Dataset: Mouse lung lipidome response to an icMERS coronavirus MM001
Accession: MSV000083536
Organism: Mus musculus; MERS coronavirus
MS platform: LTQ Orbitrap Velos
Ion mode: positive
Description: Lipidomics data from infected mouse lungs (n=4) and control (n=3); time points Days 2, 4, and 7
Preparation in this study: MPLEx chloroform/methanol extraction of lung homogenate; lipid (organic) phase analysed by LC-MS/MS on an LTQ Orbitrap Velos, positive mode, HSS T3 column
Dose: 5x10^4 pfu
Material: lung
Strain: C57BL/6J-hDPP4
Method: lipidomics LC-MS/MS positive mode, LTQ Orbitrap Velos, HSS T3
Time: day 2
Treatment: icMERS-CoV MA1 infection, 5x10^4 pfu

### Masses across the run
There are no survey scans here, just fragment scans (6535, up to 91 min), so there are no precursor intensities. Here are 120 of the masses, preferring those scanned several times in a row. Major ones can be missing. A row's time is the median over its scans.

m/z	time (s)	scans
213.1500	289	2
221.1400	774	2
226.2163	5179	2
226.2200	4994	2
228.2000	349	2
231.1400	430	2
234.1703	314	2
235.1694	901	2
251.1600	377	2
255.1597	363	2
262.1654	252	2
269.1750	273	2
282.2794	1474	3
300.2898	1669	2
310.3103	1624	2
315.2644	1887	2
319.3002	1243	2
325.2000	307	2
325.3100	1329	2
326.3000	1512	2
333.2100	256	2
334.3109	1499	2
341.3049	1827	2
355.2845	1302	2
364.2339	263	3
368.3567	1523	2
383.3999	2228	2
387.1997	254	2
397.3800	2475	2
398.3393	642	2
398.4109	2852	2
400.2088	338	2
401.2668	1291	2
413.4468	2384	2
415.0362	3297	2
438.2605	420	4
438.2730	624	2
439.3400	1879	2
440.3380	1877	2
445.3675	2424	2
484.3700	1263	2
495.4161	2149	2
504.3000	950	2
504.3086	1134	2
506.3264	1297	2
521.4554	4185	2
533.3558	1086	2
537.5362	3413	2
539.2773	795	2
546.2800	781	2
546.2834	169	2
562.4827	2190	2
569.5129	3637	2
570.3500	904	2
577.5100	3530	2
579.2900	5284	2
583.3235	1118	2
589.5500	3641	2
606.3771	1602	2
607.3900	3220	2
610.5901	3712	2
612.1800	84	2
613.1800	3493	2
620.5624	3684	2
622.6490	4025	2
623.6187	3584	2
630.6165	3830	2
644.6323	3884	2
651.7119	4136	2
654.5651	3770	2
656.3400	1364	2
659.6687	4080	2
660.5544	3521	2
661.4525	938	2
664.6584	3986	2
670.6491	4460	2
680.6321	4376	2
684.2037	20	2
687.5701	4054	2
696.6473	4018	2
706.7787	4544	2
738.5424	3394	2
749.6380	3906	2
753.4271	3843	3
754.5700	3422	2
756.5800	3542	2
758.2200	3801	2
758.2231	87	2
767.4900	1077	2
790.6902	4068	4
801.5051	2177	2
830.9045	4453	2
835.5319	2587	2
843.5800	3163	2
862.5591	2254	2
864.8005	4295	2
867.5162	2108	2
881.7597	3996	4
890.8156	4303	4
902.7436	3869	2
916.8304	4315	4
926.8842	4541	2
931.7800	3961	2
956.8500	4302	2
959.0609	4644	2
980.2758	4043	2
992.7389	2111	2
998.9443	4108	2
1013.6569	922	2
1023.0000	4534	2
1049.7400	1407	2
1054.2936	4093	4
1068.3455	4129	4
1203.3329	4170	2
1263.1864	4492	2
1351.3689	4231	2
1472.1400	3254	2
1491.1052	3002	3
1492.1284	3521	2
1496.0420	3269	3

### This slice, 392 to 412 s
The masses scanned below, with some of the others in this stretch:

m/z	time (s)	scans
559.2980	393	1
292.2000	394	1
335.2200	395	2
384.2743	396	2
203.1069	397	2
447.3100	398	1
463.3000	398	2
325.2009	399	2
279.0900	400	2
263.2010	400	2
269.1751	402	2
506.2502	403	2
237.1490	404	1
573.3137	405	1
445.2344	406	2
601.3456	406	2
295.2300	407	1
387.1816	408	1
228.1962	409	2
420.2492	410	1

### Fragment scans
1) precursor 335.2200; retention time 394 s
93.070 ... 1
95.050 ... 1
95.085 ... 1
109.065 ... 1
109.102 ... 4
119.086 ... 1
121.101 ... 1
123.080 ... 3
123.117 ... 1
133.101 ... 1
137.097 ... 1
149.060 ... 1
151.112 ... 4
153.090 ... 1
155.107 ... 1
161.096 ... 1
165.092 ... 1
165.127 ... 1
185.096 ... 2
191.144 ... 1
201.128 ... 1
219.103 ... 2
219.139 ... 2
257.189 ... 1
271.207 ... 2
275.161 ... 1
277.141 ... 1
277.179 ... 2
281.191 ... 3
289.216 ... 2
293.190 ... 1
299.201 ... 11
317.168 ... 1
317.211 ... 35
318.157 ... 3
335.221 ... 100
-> C20H31O4+; most likely C20H30O4 as [M+H]+. No structure assigned. (p = 0.82).
Ranked candidates for C20H30O4 [M+H]+:
- bicyclo-PGE2, CCCCC1C(=O)CCC2C(CC=CCCCC(=O)O)C(=O)CC12: 0.39
- not listed: 0.61
Fragment ions:
- 109.102 C8H13+
- 123.080 C8H11O+
- 151.112 C10H15O+
- 219.103 C13H15O3+
- 219.139 C14H19O2+
- 271.207 C19H27O+
- 277.179 C17H25O3+
- 281.191 C20H25O+
- 289.216 C19H29O2+
- 299.201 C20H27O2+
- 317.211 C20H29O3+
- 335.221 C20H31O4+ (precursor)

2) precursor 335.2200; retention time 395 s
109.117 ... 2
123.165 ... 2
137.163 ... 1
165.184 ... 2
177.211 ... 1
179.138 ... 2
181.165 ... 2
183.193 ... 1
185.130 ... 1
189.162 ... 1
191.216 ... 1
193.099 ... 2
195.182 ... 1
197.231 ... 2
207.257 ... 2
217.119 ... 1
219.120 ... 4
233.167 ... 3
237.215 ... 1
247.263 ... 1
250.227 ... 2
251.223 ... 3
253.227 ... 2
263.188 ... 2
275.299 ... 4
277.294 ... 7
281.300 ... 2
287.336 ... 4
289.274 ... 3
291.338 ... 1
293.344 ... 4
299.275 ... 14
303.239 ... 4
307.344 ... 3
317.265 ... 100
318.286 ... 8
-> Tentative composition C20H31O4+. This scan alone may not settle the call. Much of the strong signal is not assigned to this ion.

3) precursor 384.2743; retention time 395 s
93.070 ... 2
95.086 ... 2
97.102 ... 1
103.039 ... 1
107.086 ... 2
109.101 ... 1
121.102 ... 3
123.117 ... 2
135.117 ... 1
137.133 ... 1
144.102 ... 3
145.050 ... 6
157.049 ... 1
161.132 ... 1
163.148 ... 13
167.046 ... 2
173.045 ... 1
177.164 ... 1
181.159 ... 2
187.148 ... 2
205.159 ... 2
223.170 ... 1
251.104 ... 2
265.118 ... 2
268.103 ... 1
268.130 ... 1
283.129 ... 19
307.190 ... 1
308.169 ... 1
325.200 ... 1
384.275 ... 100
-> C21H38NO5+; most likely C21H37NO5 as [M+H]+. No structure assigned. (p = 0.77).
Fragment ions:
- 93.070 C7H9+
- 95.086 C7H11+
- 103.039 C4H7O3+
- 107.086 C8H11+
- 109.101 C8H13+
- 121.102 C9H13+
- 123.117 C9H15+
- 135.117 C10H15+
- 137.133 C10H17+
- 144.102 C7H14NO2+
- 145.050 C6H9O4+
- 161.132 C12H17+
- 163.148 C12H19+
- 177.164 C13H21+
- 181.159 C12H21O+
- 187.148 C14H19+
- 205.159 C14H21O+
- 223.170 C14H23O2+
- 307.190 C18H27O4+
- 325.200 C18H29O5+
- 384.275 C21H38NO5+ (precursor)

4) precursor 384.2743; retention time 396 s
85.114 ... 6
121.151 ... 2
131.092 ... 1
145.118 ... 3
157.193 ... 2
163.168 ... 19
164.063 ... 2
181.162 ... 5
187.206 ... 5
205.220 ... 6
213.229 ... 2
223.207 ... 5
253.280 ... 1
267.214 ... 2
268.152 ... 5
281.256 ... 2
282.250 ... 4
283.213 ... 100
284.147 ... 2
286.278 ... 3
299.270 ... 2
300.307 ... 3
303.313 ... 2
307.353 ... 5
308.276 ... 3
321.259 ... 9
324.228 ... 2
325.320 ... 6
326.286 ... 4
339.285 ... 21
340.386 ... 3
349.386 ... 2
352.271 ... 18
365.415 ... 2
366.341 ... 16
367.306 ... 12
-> Tentative composition C21H38NO5+. (p = 0.66).
Fragment ions:
- 187.206 C12H27O+
- 223.207 C15H27O+

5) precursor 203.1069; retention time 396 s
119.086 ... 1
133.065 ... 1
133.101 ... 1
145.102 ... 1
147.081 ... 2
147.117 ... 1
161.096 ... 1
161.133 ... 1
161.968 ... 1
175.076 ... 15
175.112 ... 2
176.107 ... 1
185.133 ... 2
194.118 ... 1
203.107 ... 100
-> Tentative composition C13H15O2+. This spectrum alone may not be enough to confirm it. (p = 0.70).
Fragment ions:
- 119.086 C9H11+
- 133.065 C9H9O+
- 133.101 C10H13+
- 145.102 C11H13+
- 147.081 C10H11O+
- 147.117 C11H15+
- 161.096 C11H13O+
- 175.076 C11H11O2+
- 175.112 C12H15O+
- 203.107 C13H15O2+ (precursor)

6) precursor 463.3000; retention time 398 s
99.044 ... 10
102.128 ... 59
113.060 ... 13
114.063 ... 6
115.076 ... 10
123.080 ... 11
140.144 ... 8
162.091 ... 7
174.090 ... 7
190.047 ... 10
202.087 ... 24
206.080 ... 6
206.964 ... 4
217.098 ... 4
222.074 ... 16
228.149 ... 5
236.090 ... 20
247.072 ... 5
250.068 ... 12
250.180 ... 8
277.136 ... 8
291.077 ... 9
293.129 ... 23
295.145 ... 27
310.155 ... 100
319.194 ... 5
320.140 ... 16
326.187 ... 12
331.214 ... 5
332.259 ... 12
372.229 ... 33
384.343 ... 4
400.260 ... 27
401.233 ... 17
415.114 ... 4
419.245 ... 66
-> By mass alone: 140.144 C9H18N+, 102.128 C6H16N+. Formula: undetermined. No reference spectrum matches.

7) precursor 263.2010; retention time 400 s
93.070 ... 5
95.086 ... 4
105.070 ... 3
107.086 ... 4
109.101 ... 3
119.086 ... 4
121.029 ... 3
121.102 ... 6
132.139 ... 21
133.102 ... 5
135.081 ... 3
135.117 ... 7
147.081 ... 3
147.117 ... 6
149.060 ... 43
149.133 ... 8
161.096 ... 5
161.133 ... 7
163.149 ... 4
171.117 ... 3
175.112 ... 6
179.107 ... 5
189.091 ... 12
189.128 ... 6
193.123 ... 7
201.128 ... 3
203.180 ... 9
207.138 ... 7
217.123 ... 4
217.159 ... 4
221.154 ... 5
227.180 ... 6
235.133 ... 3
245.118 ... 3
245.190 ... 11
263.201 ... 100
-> A weak lead: FA 17:4, C17H26O2, [M+H]+. (p = 0.69).
Fragment ions:
- 93.070 C7H9+
- 95.086 C7H11+
- 105.070 C8H9+
- 107.086 C8H11+
- 109.101 C8H13+
- 119.086 C9H11+
- 121.029 C7H5O2+
- 121.102 C9H13+
- 133.102 C10H13+
- 135.081 C9H11O+
- 135.117 C10H15+
- 147.081 C10H11O+
- 147.117 C11H15+
- 149.060 C9H9O2+
- 149.133 C11H17+
- 161.096 C11H13O+
- 161.133 C12H17+
- 163.149 C12H19+
- 175.112 C12H15O+
- 179.107 C11H15O2+
- 189.128 C13H17O+
- 193.123 C12H17O2+
- 201.128 C14H17O+
- 203.180 C15H23+
- 207.138 C13H19O2+
- 217.159 C15H21O+
- 221.154 C14H21O2+
- 227.180 C17H23+
- 245.190 C17H25O+
- 263.201 C17H27O2+ (precursor)

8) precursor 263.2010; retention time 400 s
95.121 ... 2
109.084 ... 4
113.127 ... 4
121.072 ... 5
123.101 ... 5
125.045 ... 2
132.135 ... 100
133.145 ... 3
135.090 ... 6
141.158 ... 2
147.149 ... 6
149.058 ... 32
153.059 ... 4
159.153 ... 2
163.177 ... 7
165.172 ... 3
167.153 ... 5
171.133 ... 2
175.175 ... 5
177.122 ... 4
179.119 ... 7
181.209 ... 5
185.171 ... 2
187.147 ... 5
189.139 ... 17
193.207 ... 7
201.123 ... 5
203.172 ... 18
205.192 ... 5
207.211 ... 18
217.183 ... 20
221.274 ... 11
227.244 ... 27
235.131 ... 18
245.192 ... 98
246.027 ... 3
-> The ion is C17H27O2+. This scan alone may not settle the call. Much of the strong signal is not assigned to this ion.

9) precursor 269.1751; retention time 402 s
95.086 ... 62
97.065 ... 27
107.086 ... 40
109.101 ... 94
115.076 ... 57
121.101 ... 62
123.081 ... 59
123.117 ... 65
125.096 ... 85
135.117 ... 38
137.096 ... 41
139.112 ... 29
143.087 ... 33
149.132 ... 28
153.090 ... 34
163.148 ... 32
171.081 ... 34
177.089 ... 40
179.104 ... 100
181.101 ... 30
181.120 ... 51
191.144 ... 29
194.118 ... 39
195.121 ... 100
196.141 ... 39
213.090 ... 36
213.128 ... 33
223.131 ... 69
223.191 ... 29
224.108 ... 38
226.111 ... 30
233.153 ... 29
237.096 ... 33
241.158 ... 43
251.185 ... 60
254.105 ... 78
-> Tentative composition C15H25O4+. (p = 0.57).
Fragment ions:
- 95.086 C7H11+
- 97.065 C6H9O+
- 107.086 C8H11+
- 109.101 C8H13+
- 115.076 C6H11O2+
- 121.101 C9H13+
- 123.081 C8H11O+
- 123.117 C9H15+
- 125.096 C8H13O+
- 135.117 C10H15+
- 137.096 C9H13O+
- 139.112 C9H15O+
- 143.087 C11H11+
- 149.132 C11H17+
- 153.090 C9H13O2+
- 163.148 C12H19+
- 171.081 C12H11O+
- 181.101 C14H13+
- 191.144 C13H19O+
- 233.153 C15H21O2+

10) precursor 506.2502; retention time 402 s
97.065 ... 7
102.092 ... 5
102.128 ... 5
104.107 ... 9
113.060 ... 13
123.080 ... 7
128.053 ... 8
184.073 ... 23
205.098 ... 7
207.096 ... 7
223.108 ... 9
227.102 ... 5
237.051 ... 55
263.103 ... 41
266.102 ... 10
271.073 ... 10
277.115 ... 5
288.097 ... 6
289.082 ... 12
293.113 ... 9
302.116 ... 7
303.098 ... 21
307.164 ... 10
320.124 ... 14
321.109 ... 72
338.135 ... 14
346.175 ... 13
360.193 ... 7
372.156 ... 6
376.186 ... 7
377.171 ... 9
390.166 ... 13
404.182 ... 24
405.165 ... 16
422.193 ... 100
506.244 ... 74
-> By mass alone: 104.107 C5H14NO+, 102.128 C6H16N+. Tentative formulas, best first: C23H41NO9P+, score 0.23. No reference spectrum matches.

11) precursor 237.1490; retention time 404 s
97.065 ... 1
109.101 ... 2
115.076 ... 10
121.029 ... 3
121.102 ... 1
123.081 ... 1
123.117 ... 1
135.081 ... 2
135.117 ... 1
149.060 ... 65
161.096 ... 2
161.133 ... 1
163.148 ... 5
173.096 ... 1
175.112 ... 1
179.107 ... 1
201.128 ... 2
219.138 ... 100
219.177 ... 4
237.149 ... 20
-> C14H21O3+; most likely C14H20O3 as [M+H]+. No structure assigned. (p = 0.98). Likely class: Organooxygen compounds.
Fragment ions:
- 115.076 C6H11O2+
- 149.060 C9H9O2+
- 163.148 C12H19+
- 219.138 C14H19O2+
- 237.149 C14H21O3+ (precursor)

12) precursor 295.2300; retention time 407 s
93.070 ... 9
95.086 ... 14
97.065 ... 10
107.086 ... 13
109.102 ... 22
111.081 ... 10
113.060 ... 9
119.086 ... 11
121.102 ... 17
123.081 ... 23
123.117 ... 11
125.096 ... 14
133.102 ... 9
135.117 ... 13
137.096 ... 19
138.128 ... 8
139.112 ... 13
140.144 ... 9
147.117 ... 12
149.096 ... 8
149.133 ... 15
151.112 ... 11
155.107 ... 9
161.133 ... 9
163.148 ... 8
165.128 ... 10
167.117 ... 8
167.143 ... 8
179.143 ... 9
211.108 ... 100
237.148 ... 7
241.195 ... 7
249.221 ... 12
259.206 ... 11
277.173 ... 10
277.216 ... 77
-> By mass alone: 95.086 C7H11+, 93.070 C7H9+. Formula: undetermined. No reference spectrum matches.

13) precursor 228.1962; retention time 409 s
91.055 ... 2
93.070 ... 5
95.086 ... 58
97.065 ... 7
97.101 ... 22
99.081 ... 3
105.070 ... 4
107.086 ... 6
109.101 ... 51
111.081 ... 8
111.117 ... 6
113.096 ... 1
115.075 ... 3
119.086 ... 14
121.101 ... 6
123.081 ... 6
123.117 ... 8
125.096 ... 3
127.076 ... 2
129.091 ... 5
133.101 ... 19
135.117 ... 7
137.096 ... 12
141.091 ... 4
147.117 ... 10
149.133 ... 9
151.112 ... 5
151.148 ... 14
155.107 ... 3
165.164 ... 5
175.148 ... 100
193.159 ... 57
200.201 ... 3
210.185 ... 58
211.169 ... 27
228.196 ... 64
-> The ion is C13H26NO2+. (p = 1.00). Likely class: Fatty Acyls.
Fragment ions:
- 93.070 C7H9+
- 95.086 C7H11+
- 97.065 C6H9O+
- 97.101 C7H13+
- 107.086 C8H11+
- 109.101 C8H13+
- 111.081 C7H11O+
- 111.117 C8H15+
- 119.086 C9H11+
- 121.101 C9H13+
- 123.081 C8H11O+
- 123.117 C9H15+
- 129.091 C7H13O2+
- 133.101 C10H13+
- 135.117 C10H15+
- 147.117 C11H15+
- 149.133 C11H17+
- 151.112 C10H15O+
- 151.148 C11H19+
- 165.164 C12H21+
- 175.148 C13H19+
- 193.159 C13H21O+
- 210.185 C13H24NO+
- 211.169 C13H23O2+
- 228.196 C13H26NO2+ (precursor)

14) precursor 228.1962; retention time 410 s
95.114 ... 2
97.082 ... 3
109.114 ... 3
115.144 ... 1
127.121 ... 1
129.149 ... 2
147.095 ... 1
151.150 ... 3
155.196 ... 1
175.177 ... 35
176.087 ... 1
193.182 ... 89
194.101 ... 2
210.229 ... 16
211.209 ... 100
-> The ion is C13H26NO2+. This scan alone may not settle the call. Much of the strong signal is not assigned to this ion.

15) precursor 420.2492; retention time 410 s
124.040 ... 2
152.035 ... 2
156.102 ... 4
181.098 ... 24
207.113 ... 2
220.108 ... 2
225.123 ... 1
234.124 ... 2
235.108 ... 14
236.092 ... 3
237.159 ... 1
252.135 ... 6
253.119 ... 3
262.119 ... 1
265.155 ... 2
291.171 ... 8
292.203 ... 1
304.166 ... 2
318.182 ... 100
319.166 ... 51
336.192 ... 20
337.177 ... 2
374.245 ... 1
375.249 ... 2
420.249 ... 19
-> C22H34N3O5+; most likely C22H33N3O5 as [M+H]+. No structure assigned. (p = 0.71). Likely class: Carboxylic acids and derivatives.
Fragment ions:
- 156.102 C8H14NO2+
- 181.098 C9H13N2O2+
- 235.108 C12H15N2O3+
- 252.135 C12H18N3O3+
- 291.171 C16H23N2O3+
- 318.182 C17H24N3O3+
- 319.166 C17H23N2O4+
- 336.192 C17H26N3O4+
- 420.249 C22H34N3O5+ (precursor)

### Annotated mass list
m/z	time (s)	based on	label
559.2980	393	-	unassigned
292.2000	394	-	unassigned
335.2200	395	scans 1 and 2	probably C20H30O4 [M+H]+
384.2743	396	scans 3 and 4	probably C21H37NO5 [M+H]+
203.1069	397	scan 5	tentatively C13H15O2+
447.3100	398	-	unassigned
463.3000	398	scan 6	unassigned
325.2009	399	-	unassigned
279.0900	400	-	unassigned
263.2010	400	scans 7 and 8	tentatively FA 17:4, C17H26O2 [M+H]+
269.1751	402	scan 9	tentatively C15H25O4+
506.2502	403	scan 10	unassigned
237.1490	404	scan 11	probably C14H20O3 [M+H]+
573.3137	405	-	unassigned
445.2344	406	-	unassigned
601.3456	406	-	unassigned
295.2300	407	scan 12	unassigned
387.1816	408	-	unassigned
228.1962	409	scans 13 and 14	C13H26NO2+
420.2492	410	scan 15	probably C22H33N3O5 [M+H]+